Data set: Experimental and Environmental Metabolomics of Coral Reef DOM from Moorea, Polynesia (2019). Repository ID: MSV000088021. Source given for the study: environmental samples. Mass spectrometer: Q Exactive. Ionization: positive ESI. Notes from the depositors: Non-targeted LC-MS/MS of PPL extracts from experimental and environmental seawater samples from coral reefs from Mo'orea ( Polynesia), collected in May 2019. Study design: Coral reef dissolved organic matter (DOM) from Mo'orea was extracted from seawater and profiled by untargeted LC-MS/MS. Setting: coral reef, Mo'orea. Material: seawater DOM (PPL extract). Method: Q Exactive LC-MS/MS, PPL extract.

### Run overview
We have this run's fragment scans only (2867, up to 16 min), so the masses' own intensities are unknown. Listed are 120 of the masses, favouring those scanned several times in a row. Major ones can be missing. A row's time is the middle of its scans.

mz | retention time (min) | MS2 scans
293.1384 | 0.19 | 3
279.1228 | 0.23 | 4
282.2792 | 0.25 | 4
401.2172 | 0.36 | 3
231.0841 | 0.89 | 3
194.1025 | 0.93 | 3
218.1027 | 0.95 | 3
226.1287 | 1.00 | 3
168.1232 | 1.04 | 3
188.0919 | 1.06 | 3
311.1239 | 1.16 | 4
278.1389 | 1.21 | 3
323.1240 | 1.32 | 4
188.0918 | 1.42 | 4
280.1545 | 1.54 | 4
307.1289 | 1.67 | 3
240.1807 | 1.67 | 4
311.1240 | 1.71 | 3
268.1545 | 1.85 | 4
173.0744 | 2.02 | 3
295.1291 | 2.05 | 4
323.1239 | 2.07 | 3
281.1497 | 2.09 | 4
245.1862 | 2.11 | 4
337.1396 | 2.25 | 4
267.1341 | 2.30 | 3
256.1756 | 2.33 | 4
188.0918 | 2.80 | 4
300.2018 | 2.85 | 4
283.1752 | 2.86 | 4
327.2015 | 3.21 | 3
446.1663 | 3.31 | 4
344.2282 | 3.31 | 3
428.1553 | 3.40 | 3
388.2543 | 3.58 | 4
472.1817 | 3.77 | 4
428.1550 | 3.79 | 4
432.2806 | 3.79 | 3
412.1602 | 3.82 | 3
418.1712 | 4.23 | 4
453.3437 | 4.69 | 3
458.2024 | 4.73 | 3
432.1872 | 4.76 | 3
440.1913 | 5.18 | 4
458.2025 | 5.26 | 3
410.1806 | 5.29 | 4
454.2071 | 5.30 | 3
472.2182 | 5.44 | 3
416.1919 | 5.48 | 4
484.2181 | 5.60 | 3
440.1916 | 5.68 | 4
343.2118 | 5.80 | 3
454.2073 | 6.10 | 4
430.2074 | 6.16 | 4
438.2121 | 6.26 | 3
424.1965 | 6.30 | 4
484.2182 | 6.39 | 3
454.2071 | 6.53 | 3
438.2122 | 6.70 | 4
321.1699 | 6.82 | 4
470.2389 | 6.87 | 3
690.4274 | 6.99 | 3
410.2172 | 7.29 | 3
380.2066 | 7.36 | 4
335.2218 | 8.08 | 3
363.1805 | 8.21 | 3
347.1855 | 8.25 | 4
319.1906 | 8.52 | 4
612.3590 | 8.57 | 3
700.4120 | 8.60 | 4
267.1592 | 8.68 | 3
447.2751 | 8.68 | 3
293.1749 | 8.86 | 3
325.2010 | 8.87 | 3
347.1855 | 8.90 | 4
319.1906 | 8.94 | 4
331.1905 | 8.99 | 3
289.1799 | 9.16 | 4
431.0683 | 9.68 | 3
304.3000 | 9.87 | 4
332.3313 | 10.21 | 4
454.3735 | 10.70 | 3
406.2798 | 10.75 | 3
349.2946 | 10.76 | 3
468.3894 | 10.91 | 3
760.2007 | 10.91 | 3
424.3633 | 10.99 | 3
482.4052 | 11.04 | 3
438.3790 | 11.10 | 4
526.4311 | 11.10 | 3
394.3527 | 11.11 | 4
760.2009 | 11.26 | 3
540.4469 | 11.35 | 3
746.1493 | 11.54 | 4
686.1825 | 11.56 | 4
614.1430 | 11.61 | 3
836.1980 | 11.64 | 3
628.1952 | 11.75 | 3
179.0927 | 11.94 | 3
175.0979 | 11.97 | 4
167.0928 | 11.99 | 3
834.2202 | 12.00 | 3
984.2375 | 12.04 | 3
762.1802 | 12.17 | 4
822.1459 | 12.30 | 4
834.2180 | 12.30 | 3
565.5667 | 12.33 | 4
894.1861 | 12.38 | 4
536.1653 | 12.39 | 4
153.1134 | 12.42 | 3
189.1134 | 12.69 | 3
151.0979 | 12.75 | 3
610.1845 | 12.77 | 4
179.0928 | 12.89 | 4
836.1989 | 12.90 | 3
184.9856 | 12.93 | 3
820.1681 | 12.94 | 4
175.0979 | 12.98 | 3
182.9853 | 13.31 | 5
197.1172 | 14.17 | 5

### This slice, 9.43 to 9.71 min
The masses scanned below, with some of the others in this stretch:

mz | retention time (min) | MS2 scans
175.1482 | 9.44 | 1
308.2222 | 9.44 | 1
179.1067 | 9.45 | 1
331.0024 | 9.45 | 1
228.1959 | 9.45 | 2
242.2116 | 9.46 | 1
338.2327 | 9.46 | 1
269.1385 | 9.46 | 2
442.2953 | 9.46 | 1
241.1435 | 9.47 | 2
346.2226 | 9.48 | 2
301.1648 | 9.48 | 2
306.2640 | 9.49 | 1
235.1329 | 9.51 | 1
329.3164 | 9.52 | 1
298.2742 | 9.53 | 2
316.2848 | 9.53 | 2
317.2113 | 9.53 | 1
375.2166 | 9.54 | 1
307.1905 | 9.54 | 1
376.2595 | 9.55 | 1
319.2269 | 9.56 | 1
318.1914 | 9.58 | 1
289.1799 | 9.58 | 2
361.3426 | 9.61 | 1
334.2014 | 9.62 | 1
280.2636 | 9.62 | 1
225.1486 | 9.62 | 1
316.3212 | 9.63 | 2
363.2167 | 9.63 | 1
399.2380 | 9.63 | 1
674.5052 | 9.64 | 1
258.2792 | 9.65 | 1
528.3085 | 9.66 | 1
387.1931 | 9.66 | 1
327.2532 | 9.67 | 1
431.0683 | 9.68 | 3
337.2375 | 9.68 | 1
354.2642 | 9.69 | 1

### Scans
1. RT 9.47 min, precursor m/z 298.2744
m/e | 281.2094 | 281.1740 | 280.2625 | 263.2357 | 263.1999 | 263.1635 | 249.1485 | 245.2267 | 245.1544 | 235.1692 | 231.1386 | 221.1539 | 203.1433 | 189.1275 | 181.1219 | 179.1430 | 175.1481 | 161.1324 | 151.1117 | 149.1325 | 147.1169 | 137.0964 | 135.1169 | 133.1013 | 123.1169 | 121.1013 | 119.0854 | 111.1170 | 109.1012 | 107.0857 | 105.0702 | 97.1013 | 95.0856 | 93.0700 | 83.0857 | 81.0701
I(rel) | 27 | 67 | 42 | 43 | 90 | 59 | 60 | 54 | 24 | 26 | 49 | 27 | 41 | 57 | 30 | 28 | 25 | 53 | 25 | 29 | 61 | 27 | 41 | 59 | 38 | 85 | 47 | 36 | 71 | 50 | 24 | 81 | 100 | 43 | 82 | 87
The ion is C18H36NO2+.
Peak formulas, by exact mass: 245.2267 = C18H29+ loss of 2 H2O + NH3 | 161.1324 = C12H17+ | 151.1117 = C10H15O+ | 149.1325 = C11H17+ | 147.1169 = C11H15+ | 137.0964 = C9H13O+ | 135.1169 = C10H15+ | 133.1013 = C10H13+ | 123.1169 = C9H15+ | 121.1013 = C9H13+ | 119.0854 = C9H11+ | 111.1170 = C8H15+ | 109.1012 = C8H13+ | 107.0857 = C8H11+ | 105.0702 = C8H9+ | 97.1013 = C7H13+ | 95.0856 = C7H11+ | 93.0700 = C7H9+ | 83.0857 = C6H11+ | 81.0701 = C6H9+

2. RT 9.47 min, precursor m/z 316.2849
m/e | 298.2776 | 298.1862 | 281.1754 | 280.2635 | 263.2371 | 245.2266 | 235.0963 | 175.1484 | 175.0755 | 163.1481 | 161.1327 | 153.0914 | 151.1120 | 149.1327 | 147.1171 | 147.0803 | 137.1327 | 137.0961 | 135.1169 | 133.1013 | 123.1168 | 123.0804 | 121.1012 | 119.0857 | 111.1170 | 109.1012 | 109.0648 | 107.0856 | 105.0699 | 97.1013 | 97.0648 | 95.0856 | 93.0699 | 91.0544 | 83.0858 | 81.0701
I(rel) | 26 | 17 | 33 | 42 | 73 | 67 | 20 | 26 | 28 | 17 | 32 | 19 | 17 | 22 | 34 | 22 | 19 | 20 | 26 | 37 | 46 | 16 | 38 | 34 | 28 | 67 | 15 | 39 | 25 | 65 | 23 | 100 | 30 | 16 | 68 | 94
The ion is C18H38NO3+.
Peak formulas, by exact mass: 280.2635 = C18H34NO+ loss of 2 H2O | 263.2371 = C18H31O+ loss of 2 H2O + NH3 | 245.2266 = C18H29+ | 163.1481 = C12H19+ | 161.1327 = C12H17+ | 153.0914 = C9H13O2+ | 151.1120 = C10H15O+ | 149.1327 = C11H17+ | 147.1171 = C11H15+ | 137.1327 = C10H17+ | 137.0961 = C9H13O+ | 135.1169 = C10H15+ | 133.1013 = C10H13+ | 123.1168 = C9H15+ | 123.0804 = C8H11O+ | 121.1012 = C9H13+ | 119.0857 = C9H11+ | 111.1170 = C8H15+ | 109.1012 = C8H13+ | 109.0648 = C7H9O+ | 107.0856 = C8H11+ | 105.0699 = C8H9+ | 97.1013 = C7H13+ | 97.0648 = C6H9O+ | 95.0856 = C7H11+ | 93.0699 = C7H9+ | 91.0544 = C7H7+ | 83.0858 = C6H11+ | 81.0701 = C6H9+

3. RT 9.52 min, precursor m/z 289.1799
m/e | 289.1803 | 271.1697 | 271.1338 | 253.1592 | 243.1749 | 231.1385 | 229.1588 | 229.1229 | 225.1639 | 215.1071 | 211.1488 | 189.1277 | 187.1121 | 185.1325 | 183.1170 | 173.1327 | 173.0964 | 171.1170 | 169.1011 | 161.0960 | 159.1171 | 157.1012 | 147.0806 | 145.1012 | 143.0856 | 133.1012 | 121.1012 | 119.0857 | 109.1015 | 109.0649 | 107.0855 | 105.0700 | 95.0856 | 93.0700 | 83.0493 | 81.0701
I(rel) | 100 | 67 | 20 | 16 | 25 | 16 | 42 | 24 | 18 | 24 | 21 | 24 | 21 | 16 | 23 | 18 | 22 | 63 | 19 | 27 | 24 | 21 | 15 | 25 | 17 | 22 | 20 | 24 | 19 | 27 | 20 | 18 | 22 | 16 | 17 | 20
The ion is C18H25O3+.
Peak formulas, by exact mass: 289.1803 = C18H25O3+ precursor | 271.1697 = C18H23O2+ loss of H2O | 253.1592 = C18H21O+ loss of 2 H2O | 243.1749 = C17H23O+ loss of CH2O2 | 231.1385 = C15H19O2+ loss of C3H6O | 229.1588 = C16H21O+ loss of C2H4O2 | 229.1229 = C15H17O2+ loss of C3H8O | 225.1639 = C17H21+ loss of CH2O2 + H2O | 215.1071 = C14H15O2+ loss of C4H10O | 211.1488 = C16H19+ loss of C2H6O3 | 189.1277 = C13H17O+ | 187.1121 = C13H15O+ | 185.1325 = C14H17+ | 183.1170 = C14H15+ | 173.1327 = C13H17+ | 173.0964 = C12H13O+ | 171.1170 = C13H15+ | 169.1011 = C13H13+ | 161.0960 = C11H13O+ | 159.1171 = C12H15+ | 157.1012 = C12H13+ | 147.0806 = C10H11O+ | 145.1012 = C11H13+ | 143.0856 = C11H11+ | 133.1012 = C10H13+ | 121.1012 = C9H13+ | 119.0857 = C9H11+ | 109.1015 = C8H13+ | 109.0649 = C7H9O+ | 107.0855 = C8H11+ | 105.0700 = C8H9+ | 95.0856 = C7H11+ | 93.0700 = C7H9+ | 83.0493 = C5H7O+ | 81.0701 = C6H9+

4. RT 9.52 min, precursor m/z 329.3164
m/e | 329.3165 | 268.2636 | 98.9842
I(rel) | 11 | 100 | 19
Tentatively N,N-dimethyl-3-(tetradecanoylamino)propan-1-amine oxide, CCCCCCCCCCCCCC(=O)NCCC[N+](C)(C)[O-] or a related isomer (C19H40N2O2, [M+H]+). Likely class: Fatty Acyls.
Peak formulas, by exact mass: 329.3165 = C19H41N2O2+ precursor | 268.2636 = C17H34NO+ loss of C2H7NO

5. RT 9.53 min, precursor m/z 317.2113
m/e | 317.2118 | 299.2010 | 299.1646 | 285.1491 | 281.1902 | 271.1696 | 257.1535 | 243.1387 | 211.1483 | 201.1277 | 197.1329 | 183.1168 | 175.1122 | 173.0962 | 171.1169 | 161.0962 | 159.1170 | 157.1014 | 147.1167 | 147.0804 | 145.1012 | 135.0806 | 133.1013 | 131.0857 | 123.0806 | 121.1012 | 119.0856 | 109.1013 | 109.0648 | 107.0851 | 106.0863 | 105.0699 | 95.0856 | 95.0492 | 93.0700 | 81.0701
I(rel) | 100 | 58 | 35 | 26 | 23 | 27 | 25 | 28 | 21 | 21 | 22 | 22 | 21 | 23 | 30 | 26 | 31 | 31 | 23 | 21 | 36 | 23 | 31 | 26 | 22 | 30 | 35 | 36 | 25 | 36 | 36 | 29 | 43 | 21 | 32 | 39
Ion C20H29O3+, likely [M+H]+ of C20H28O3; structure open.
Peak formulas, by exact mass: 317.2118 = C20H29O3+ precursor | 299.2010 = C20H27O2+ loss of H2O | 281.1902 = C20H25O+ loss of 2 H2O | 271.1696 = C18H23O2+ loss of C2H6O | 257.1535 = C17H21O2+ loss of C3H8O | 243.1387 = C16H19O2+ loss of C4H10O | 211.1483 = C16H19+ | 201.1277 = C14H17O+ | 197.1329 = C15H17+ | 183.1168 = C14H15+ | 175.1122 = C12H15O+ | 173.0962 = C12H13O+ | 171.1169 = C13H15+ | 161.0962 = C11H13O+ | 159.1170 = C12H15+ | 157.1014 = C12H13+ | 147.1167 = C11H15+ | 147.0804 = C10H11O+ | 145.1012 = C11H13+ | 135.0806 = C9H11O+ | 133.1013 = C10H13+ | 131.0857 = C10H11+ | 123.0806 = C8H11O+ | 121.1012 = C9H13+ | 119.0856 = C9H11+ | 109.1013 = C8H13+ | 109.0648 = C7H9O+ | 107.0851 = C8H11+ | 105.0699 = C8H9+ | 95.0856 = C7H11+ | 95.0492 = C6H7O+ | 93.0700 = C7H9+ | 81.0701 = C6H9+

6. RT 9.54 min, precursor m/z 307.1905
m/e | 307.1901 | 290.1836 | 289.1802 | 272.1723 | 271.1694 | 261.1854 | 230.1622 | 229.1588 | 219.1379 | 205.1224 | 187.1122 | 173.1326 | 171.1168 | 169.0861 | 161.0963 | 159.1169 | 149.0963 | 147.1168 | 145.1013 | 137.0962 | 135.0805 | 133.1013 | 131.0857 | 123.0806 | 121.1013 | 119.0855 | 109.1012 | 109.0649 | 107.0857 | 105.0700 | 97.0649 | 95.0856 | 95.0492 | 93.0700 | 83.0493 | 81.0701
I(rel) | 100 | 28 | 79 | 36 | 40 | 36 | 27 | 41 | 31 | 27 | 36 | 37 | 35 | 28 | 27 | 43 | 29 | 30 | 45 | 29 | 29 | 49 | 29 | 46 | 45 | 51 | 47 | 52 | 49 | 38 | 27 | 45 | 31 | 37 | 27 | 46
The ion is C18H27O4+.
Peak formulas, by exact mass: 307.1901 = C18H27O4+ precursor | 289.1802 = C18H25O3+ loss of H2O | 271.1694 = C18H23O2+ loss of 2 H2O | 261.1854 = C17H25O2+ loss of CH2O2 | 229.1588 = C16H21O+ loss of C2H6O3 | 219.1379 = C14H19O2+ loss of C4H8O2 | 205.1224 = C13H17O2+ | 187.1122 = C13H15O+ | 173.1326 = C13H17+ | 171.1168 = C13H15+ | 169.0861 = C9H13O3+ | 161.0963 = C11H13O+ | 159.1169 = C12H15+ | 149.0963 = C10H13O+ | 147.1168 = C11H15+ | 145.1013 = C11H13+ | 137.0962 = C9H13O+ | 135.0805 = C9H11O+ | 133.1013 = C10H13+ | 131.0857 = C10H11+ | 123.0806 = C8H11O+ | 121.1013 = C9H13+ | 119.0855 = C9H11+ | 109.1012 = C8H13+ | 109.0649 = C7H9O+ | 107.0857 = C8H11+ | 105.0700 = C8H9+ | 97.0649 = C6H9O+ | 95.0856 = C7H11+ | 95.0492 = C6H7O+ | 93.0700 = C7H9+ | 83.0493 = C5H7O+ | 81.0701 = C6H9+

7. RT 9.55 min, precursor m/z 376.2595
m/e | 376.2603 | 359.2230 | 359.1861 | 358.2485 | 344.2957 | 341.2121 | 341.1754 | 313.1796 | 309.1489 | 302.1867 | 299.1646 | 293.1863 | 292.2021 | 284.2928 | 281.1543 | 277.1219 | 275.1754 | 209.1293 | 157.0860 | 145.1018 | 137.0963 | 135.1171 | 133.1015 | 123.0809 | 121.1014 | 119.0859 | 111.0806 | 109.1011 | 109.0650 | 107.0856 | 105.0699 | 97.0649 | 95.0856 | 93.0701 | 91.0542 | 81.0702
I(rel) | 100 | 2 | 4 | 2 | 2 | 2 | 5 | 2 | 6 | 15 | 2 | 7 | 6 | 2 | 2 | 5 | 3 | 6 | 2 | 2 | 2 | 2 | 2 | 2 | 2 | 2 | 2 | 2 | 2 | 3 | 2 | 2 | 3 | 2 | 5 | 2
Ion formula probably C21H34N3O3+.
Ranked candidates for C21H33N3O3 [M+H]+: 16-[(aminocarbonyl)hydrazono]stachan-18-oic acid, CC12CCC3C(CCC4C(C)(C(=O)O)CCCC34C)(CC1=NNC(N)=O)C2 (15%) | CC12CCC3C(C=C1NNC(N)=O)(CCC1C(C)(C(=O)O)CCCC31C)C2 (3%) | none of these (82%)
Peak formulas, by exact mass: 376.2603 = C21H34N3O3+ precursor | 358.2485 = C21H32N3O2+ loss of H2O | 302.1867 = C17H24N3O2+ loss of C4H10O | 293.1863 = C16H25N2O3+ loss of C5H9N | 292.2021 = C16H26N3O2+ loss of C5H8O | 275.1754 = C16H23N2O2+ | 209.1293 = C11H17N2O2+ | 157.0860 = C8H13O3+ | 145.1018 = C11H13+ | 137.0963 = C9H13O+ | 135.1171 = C10H15+ | 133.1015 = C10H13+ | 123.0809 = C8H11O+ | 121.1014 = C9H13+ | 119.0859 = C9H11+ | 111.0806 = C7H11O+ | 109.1011 = C8H13+ | 109.0650 = C7H9O+ | 107.0856 = C8H11+ | 105.0699 = C8H9+ | 97.0649 = C6H9O+ | 95.0856 = C7H11+ | 93.0701 = C7H9+ | 91.0542 = C7H7+ | 81.0702 = C6H9+

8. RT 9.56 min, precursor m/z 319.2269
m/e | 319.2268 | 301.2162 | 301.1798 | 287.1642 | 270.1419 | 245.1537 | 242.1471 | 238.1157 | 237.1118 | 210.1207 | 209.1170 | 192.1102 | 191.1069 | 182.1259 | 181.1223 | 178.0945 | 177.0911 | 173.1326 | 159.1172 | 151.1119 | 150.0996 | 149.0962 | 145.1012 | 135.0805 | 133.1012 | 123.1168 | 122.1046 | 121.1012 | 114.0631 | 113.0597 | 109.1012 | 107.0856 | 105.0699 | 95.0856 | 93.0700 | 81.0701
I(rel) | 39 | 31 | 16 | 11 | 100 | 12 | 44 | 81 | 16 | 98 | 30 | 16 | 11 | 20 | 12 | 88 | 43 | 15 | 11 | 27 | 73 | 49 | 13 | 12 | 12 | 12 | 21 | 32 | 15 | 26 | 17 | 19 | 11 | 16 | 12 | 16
The ion is C20H31O3+. Much of the strong signal is not assigned to this ion.

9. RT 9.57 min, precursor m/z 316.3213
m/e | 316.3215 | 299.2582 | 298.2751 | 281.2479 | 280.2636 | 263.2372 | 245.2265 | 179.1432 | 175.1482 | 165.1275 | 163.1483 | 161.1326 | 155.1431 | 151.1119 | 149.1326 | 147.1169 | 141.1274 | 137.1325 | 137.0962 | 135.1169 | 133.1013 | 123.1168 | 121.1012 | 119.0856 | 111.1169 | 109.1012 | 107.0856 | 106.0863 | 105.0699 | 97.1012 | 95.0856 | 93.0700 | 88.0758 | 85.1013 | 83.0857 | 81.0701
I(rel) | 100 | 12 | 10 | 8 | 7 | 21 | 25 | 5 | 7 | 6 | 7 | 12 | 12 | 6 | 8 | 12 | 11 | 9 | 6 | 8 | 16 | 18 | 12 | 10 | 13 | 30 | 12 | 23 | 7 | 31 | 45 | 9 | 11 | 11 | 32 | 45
The ion is C19H42NO2+.
Peak formulas, by exact mass: 316.3215 = C19H42NO2+ precursor | 163.1483 = C12H19+ | 155.1431 = C10H19O+ | 149.1326 = C11H17+ | 141.1274 = C9H17O+ | 137.1325 = C10H17+ | 135.1169 = C10H15+ | 123.1168 = C9H15+ | 121.1012 = C9H13+ | 111.1169 = C8H15+ | 109.1012 = C8H13+ | 107.0856 = C8H11+ | 97.1012 = C7H13+ | 95.0856 = C7H11+ | 93.0700 = C7H9+ | 85.1013 = C6H13+ | 83.0857 = C6H11+ | 81.0701 = C6H9+

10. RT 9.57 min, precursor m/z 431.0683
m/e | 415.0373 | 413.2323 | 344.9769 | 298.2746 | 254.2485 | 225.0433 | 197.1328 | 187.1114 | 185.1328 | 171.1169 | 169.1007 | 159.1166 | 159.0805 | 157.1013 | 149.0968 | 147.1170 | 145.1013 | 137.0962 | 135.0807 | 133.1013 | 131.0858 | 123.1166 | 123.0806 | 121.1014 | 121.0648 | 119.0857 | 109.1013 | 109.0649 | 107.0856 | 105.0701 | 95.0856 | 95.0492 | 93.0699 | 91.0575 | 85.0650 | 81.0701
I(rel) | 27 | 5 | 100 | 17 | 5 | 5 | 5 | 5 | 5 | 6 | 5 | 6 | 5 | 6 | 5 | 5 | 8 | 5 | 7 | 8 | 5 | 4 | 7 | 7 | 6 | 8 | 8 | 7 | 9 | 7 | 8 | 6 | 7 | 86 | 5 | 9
Low-mass fragments fit 171.1169 C13H15+, 159.1166 C12H15+, 157.1013 C12H13+, 147.1170 C11H15+, 145.1013 C11H13+, 135.0807 C9H11O+, 133.1013 C10H13+, 131.0858 C10H11+, 123.0806 C8H11O+, 121.1014 C9H13+, 121.0648 C8H9O+, 119.0857 C9H11+, 109.1013 C8H13+, 109.0649 C7H9O+, 107.0856 C8H11+, 105.0701 C8H9+, 95.0856 C7H11+, 95.0492 C6H7O+, 93.0699 C7H9+, 81.0701 C6H9+.

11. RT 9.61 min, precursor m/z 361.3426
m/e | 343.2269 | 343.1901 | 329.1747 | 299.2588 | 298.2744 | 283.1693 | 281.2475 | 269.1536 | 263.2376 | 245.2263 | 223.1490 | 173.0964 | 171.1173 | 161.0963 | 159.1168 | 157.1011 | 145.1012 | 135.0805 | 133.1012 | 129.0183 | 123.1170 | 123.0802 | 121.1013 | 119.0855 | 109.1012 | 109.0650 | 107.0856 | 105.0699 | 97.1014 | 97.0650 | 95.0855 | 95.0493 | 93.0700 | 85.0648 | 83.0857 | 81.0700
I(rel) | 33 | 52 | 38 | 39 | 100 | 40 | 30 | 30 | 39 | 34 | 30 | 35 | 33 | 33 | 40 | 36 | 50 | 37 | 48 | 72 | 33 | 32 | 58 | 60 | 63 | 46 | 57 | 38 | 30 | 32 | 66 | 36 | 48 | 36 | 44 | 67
Ion formula probably C20H45N2O3+. This ion alone may not settle the call.
Peak formulas, by exact mass: 298.2744 = C18H36NO2+ | 159.1168 = C12H15+ | 145.1012 = C11H13+ | 135.0805 = C9H11O+ | 133.1012 = C10H13+ | 123.1170 = C9H15+ | 123.0802 = C8H11O+ | 121.1013 = C9H13+ | 119.0855 = C9H11+ | 109.1012 = C8H13+ | 109.0650 = C7H9O+ | 107.0856 = C8H11+ | 105.0699 = C8H9+ | 97.1014 = C7H13+ | 97.0650 = C6H9O+ | 95.0855 = C7H11+ | 95.0493 = C6H7O+ | 93.0700 = C7H9+ | 85.0648 = C5H9O+ | 83.0857 = C6H11+ | 81.0700 = C6H9+

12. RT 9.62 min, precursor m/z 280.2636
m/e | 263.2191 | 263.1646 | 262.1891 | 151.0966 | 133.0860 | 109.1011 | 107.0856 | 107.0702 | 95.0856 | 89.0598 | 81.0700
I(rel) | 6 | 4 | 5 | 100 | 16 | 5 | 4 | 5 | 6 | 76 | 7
The ion is C18H34NO+. This ion alone may not settle the call. Much of the strong signal is not assigned to this ion.

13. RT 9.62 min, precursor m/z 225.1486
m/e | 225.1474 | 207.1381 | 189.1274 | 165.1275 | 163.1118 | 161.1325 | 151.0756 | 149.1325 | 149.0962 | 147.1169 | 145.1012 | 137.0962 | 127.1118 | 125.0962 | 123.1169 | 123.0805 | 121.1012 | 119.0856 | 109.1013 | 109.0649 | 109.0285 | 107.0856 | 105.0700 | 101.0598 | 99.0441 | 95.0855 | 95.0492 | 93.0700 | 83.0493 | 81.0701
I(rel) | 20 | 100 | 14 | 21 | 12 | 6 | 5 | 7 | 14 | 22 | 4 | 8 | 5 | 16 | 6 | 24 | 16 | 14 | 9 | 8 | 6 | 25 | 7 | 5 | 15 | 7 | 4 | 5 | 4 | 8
Ion C13H21O3+, likely [M+H]+ of C13H20O3; structure open.
Peak formulas, by exact mass: 225.1474 = C13H21O3+ precursor | 207.1381 = C13H19O2+ loss of H2O | 189.1274 = C13H17O+ loss of 2 H2O | 165.1275 = C11H17O+ loss of C2H4O2 | 163.1118 = C11H15O+ loss of C2H6O2 | 161.1325 = C12H17+ loss of CH2O2 + H2O | 151.0756 = C9H11O2+ loss of C4H10O | 149.1325 = C11H17+ loss of C2H4O3 | 149.0962 = C10H13O+ loss of C3H8O2 | 147.1169 = C11H15+ loss of C2H6O3 | 145.1012 = C11H13+ | 137.0962 = C9H13O+ loss of C4H8O2 | 127.1118 = C8H15O+ loss of C5H6O2 | 125.0962 = C8H13O+ | 123.1169 = C9H15+ | 123.0805 = C8H11O+ | 121.1012 = C9H13+ | 119.0856 = C9H11+ | 109.1013 = C8H13+ | 109.0649 = C7H9O+ | 109.0285 = C6H5O2+ | 107.0856 = C8H11+ | 105.0700 = C8H9+ | 101.0598 = C5H9O2+ | 99.0441 = C5H7O2+ | 95.0855 = C7H11+ | 95.0492 = C6H7O+ | 93.0700 = C7H9+ | 83.0493 = C5H7O+ | 81.0701 = C6H9+

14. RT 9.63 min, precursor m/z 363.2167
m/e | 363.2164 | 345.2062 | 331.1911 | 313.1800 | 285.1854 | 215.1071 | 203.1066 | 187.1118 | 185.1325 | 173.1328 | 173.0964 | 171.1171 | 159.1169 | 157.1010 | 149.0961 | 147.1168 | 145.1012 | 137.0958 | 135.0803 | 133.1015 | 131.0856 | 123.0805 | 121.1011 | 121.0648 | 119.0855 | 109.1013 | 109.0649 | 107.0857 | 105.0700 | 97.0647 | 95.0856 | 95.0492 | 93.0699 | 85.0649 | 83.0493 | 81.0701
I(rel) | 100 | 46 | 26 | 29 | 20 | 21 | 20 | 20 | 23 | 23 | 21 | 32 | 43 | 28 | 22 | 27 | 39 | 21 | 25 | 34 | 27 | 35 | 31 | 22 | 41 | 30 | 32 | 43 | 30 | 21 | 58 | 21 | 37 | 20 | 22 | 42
Level 3: related to the [M+H]+ ion of Corticosterone, CC12CCC(=O)C=C1CCC1C2C(O)CC2(C)C(C(=O)CO)CCC12, with +O (+15.9949 Da). That gives C21H30O5 ([M+H]+). The formula is firmer than the structure.
Peak formulas, by exact mass: 363.2164 = C21H31O5+ precursor | 203.1066 = C13H15O2+ | 187.1118 = C13H15O+ | 185.1325 = C14H17+ | 173.1328 = C13H17+ | 173.0964 = C12H13O+ | 171.1171 = C13H15+ | 159.1169 = C12H15+ | 157.1010 = C12H13+ | 149.0961 = C10H13O+ | 147.1168 = C11H15+ | 145.1012 = C11H13+ | 137.0958 = C9H13O+ | 135.0803 = C9H11O+ | 133.1015 = C10H13+ | 131.0856 = C10H11+ | 123.0805 = C8H11O+ | 121.1011 = C9H13+ | 121.0648 = C8H9O+ | 119.0855 = C9H11+ | 109.0649 = C7H9O+ | 107.0857 = C8H11+ | 105.0700 = C8H9+ | 97.0647 = C6H9O+ | 95.0856 = C7H11+ | 95.0492 = C6H7O+ | 93.0699 = C7H9+ | 83.0493 = C5H7O+ | 81.0701 = C6H9+

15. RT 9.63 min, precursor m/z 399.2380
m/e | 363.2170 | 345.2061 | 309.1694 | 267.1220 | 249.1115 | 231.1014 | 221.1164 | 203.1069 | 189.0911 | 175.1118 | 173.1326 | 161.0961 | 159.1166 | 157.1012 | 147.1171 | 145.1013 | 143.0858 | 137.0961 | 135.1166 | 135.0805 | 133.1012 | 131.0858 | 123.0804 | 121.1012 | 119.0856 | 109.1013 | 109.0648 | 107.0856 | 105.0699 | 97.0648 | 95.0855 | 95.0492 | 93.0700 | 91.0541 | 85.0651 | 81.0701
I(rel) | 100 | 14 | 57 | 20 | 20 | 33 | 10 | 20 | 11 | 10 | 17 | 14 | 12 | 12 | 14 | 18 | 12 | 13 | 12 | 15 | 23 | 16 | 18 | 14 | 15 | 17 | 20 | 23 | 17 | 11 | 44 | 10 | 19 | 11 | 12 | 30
The ion is C21H35O7+. This ion alone may not settle the call.
Peak formulas, by exact mass: 363.2170 = C21H31O5+ loss of 2 H2O | 345.2061 = C21H29O4+ loss of 3 H2O | 309.1694 = C17H25O5+ loss of C4H10O2 | 267.1220 = C14H19O5+ | 203.1069 = C13H15O2+ | 189.0911 = C12H13O2+ | 175.1118 = C12H15O+ | 173.1326 = C13H17+ | 161.0961 = C11H13O+ | 159.1166 = C12H15+ | 157.1012 = C12H13+ | 147.1171 = C11H15+ | 145.1013 = C11H13+ | 143.0858 = C11H11+ | 137.0961 = C9H13O+ | 135.1166 = C10H15+ | 135.0805 = C9H11O+ | 133.1012 = C10H13+ | 131.0858 = C10H11+ | 123.0804 = C8H11O+ | 121.1012 = C9H13+ | 119.0856 = C9H11+ | 109.1013 = C8H13+ | 109.0648 = C7H9O+ | 107.0856 = C8H11+ | 105.0699 = C8H9+ | 97.0648 = C6H9O+ | 95.0855 = C7H11+ | 95.0492 = C6H7O+ | 93.0700 = C7H9+ | 91.0541 = C7H7+ | 85.0651 = C5H9O+ | 81.0701 = C6H9+

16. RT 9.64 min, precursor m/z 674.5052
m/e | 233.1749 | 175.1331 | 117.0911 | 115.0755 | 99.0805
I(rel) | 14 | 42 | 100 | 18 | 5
[M+NH4]+ of C33H68O12, probably PPG (11), CC(O)COC(C)COC(C)COC(C)COC(C)COC(C)COC(C)COC(C)COC(C)COC(C)COC(C)CO. Likely class: Organooxygen compounds.
Ranked candidates for C33H68O12 [M+NH4]+: PPG (11), CC(O)COC(C)COC(C)COC(C)COC(C)COC(C)COC(C)COC(C)COC(C)COC(C)COC(C)CO (71%) | none of these (29%)
Peak formulas, by exact mass: 233.1749 = C12H25O4+ | 175.1331 = C9H19O3+ | 117.0911 = C6H13O2+ | 115.0755 = C6H11O2+ | 99.0805 = C6H11O+

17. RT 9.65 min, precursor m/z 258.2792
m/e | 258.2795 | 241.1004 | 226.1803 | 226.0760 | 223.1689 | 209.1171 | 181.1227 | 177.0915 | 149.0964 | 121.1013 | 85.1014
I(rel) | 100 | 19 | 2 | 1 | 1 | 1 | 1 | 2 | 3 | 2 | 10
Ion formula probably C16H36NO+. This scan alone may not settle the call.

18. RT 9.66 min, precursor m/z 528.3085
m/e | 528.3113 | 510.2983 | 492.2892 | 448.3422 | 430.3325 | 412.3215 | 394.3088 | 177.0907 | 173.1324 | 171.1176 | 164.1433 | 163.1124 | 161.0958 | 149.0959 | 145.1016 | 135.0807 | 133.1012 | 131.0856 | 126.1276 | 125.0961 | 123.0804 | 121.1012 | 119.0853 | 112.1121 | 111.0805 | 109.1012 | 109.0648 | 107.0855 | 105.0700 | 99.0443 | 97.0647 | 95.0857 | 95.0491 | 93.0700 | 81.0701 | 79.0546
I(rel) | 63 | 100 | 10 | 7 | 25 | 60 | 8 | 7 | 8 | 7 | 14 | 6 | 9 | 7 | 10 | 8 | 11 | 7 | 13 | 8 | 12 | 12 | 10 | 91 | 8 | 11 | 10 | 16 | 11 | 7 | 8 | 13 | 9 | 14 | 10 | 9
Ion formula probably C27H47NO7P+.
Peak formulas, by exact mass: 528.3113 = C27H47NO7P+ precursor | 510.2983 = C27H45NO6P+ loss of H2O | 492.2892 = C27H43NO5P+ loss of 2 H2O | 448.3422 = C27H46NO4+ loss of HPO3 | 430.3325 = C27H44NO3+ loss of H3PO4 | 177.0907 = C11H13O2+ | 173.1324 = C13H17+ | 171.1176 = C13H15+ | 164.1433 = C11H18N+ | 163.1124 = C11H15O+ | 161.0958 = C11H13O+ | 149.0959 = C10H13O+ | 145.1016 = C11H13+ | 135.0807 = C9H11O+ | 133.1012 = C10H13+ | 131.0856 = C10H11+ | 126.1276 = C8H16N+ | 125.0961 = C8H13O+ | 123.0804 = C8H11O+ | 121.1012 = C9H13+ | 119.0853 = C9H11+ | 112.1121 = C7H14N+ | 111.0805 = C7H11O+ | 109.1012 = C8H13+ | 109.0648 = C7H9O+ | 107.0855 = C8H11+ | 105.0700 = C8H9+ | 99.0443 = C5H7O2+ | 97.0647 = C6H9O+ | 95.0857 = C7H11+ | 95.0491 = C6H7O+ | 93.0700 = C7H9+ | 81.0701 = C6H9+ | 79.0546 = C6H7+

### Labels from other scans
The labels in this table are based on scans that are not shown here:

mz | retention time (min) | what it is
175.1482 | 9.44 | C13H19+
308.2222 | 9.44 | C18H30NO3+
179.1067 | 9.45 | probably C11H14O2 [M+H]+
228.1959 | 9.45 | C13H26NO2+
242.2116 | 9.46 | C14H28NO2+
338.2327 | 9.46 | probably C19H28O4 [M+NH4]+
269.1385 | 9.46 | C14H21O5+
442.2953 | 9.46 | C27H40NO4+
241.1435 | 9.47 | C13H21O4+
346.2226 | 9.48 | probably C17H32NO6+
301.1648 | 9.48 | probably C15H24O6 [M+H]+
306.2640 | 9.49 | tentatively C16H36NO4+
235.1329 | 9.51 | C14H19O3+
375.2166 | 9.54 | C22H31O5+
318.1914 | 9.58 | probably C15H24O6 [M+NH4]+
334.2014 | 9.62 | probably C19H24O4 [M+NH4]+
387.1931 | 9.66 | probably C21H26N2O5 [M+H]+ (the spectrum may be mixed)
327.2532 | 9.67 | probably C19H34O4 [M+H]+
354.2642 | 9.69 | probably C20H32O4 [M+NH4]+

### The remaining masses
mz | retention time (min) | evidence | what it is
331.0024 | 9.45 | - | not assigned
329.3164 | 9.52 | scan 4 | tentatively N,N-dimethyl-3-(tetradecanoylamino)propan-1-amine oxide or an isomer, C19H40N2O2 [M+H]+, usually a lab contaminant
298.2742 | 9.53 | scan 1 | C18H36NO2+
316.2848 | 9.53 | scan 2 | C18H38NO3+
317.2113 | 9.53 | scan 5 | probably C20H28O3 [M+H]+
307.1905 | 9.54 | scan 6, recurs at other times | C18H27O4+ (perhaps background, or a peak's tail)
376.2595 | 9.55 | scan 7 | tentatively C21H34N3O3+
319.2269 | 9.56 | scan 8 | probably C20H31O3+ (the spectrum may be mixed)
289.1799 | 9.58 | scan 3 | C18H25O3+
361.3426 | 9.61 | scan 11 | tentatively C20H45N2O3+
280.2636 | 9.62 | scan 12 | probably C18H34NO+ (the spectrum may be mixed)
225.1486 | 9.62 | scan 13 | probably C13H20O3 [M+H]+
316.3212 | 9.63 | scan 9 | C19H42NO2+
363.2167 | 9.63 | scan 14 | probably C21H30O5 [M+H]+
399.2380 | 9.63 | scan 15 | probably C21H35O7+
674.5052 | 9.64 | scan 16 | likely PPG (11), C33H68O12 [M+NH4]+, usually a lab contaminant
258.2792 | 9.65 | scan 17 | tentatively C16H36NO+
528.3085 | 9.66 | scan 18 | tentatively C27H47NO7P+
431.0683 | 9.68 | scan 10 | not assigned
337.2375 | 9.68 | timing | probably [M+H]+ of the molecule that gives 354.2642 (C20H32O4)

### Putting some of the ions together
- At 9.69 min, 2 masses probably come from one molecule, C20H32O4: 354.2642 [M+NH4]+ and 337.2375 [M+H]+.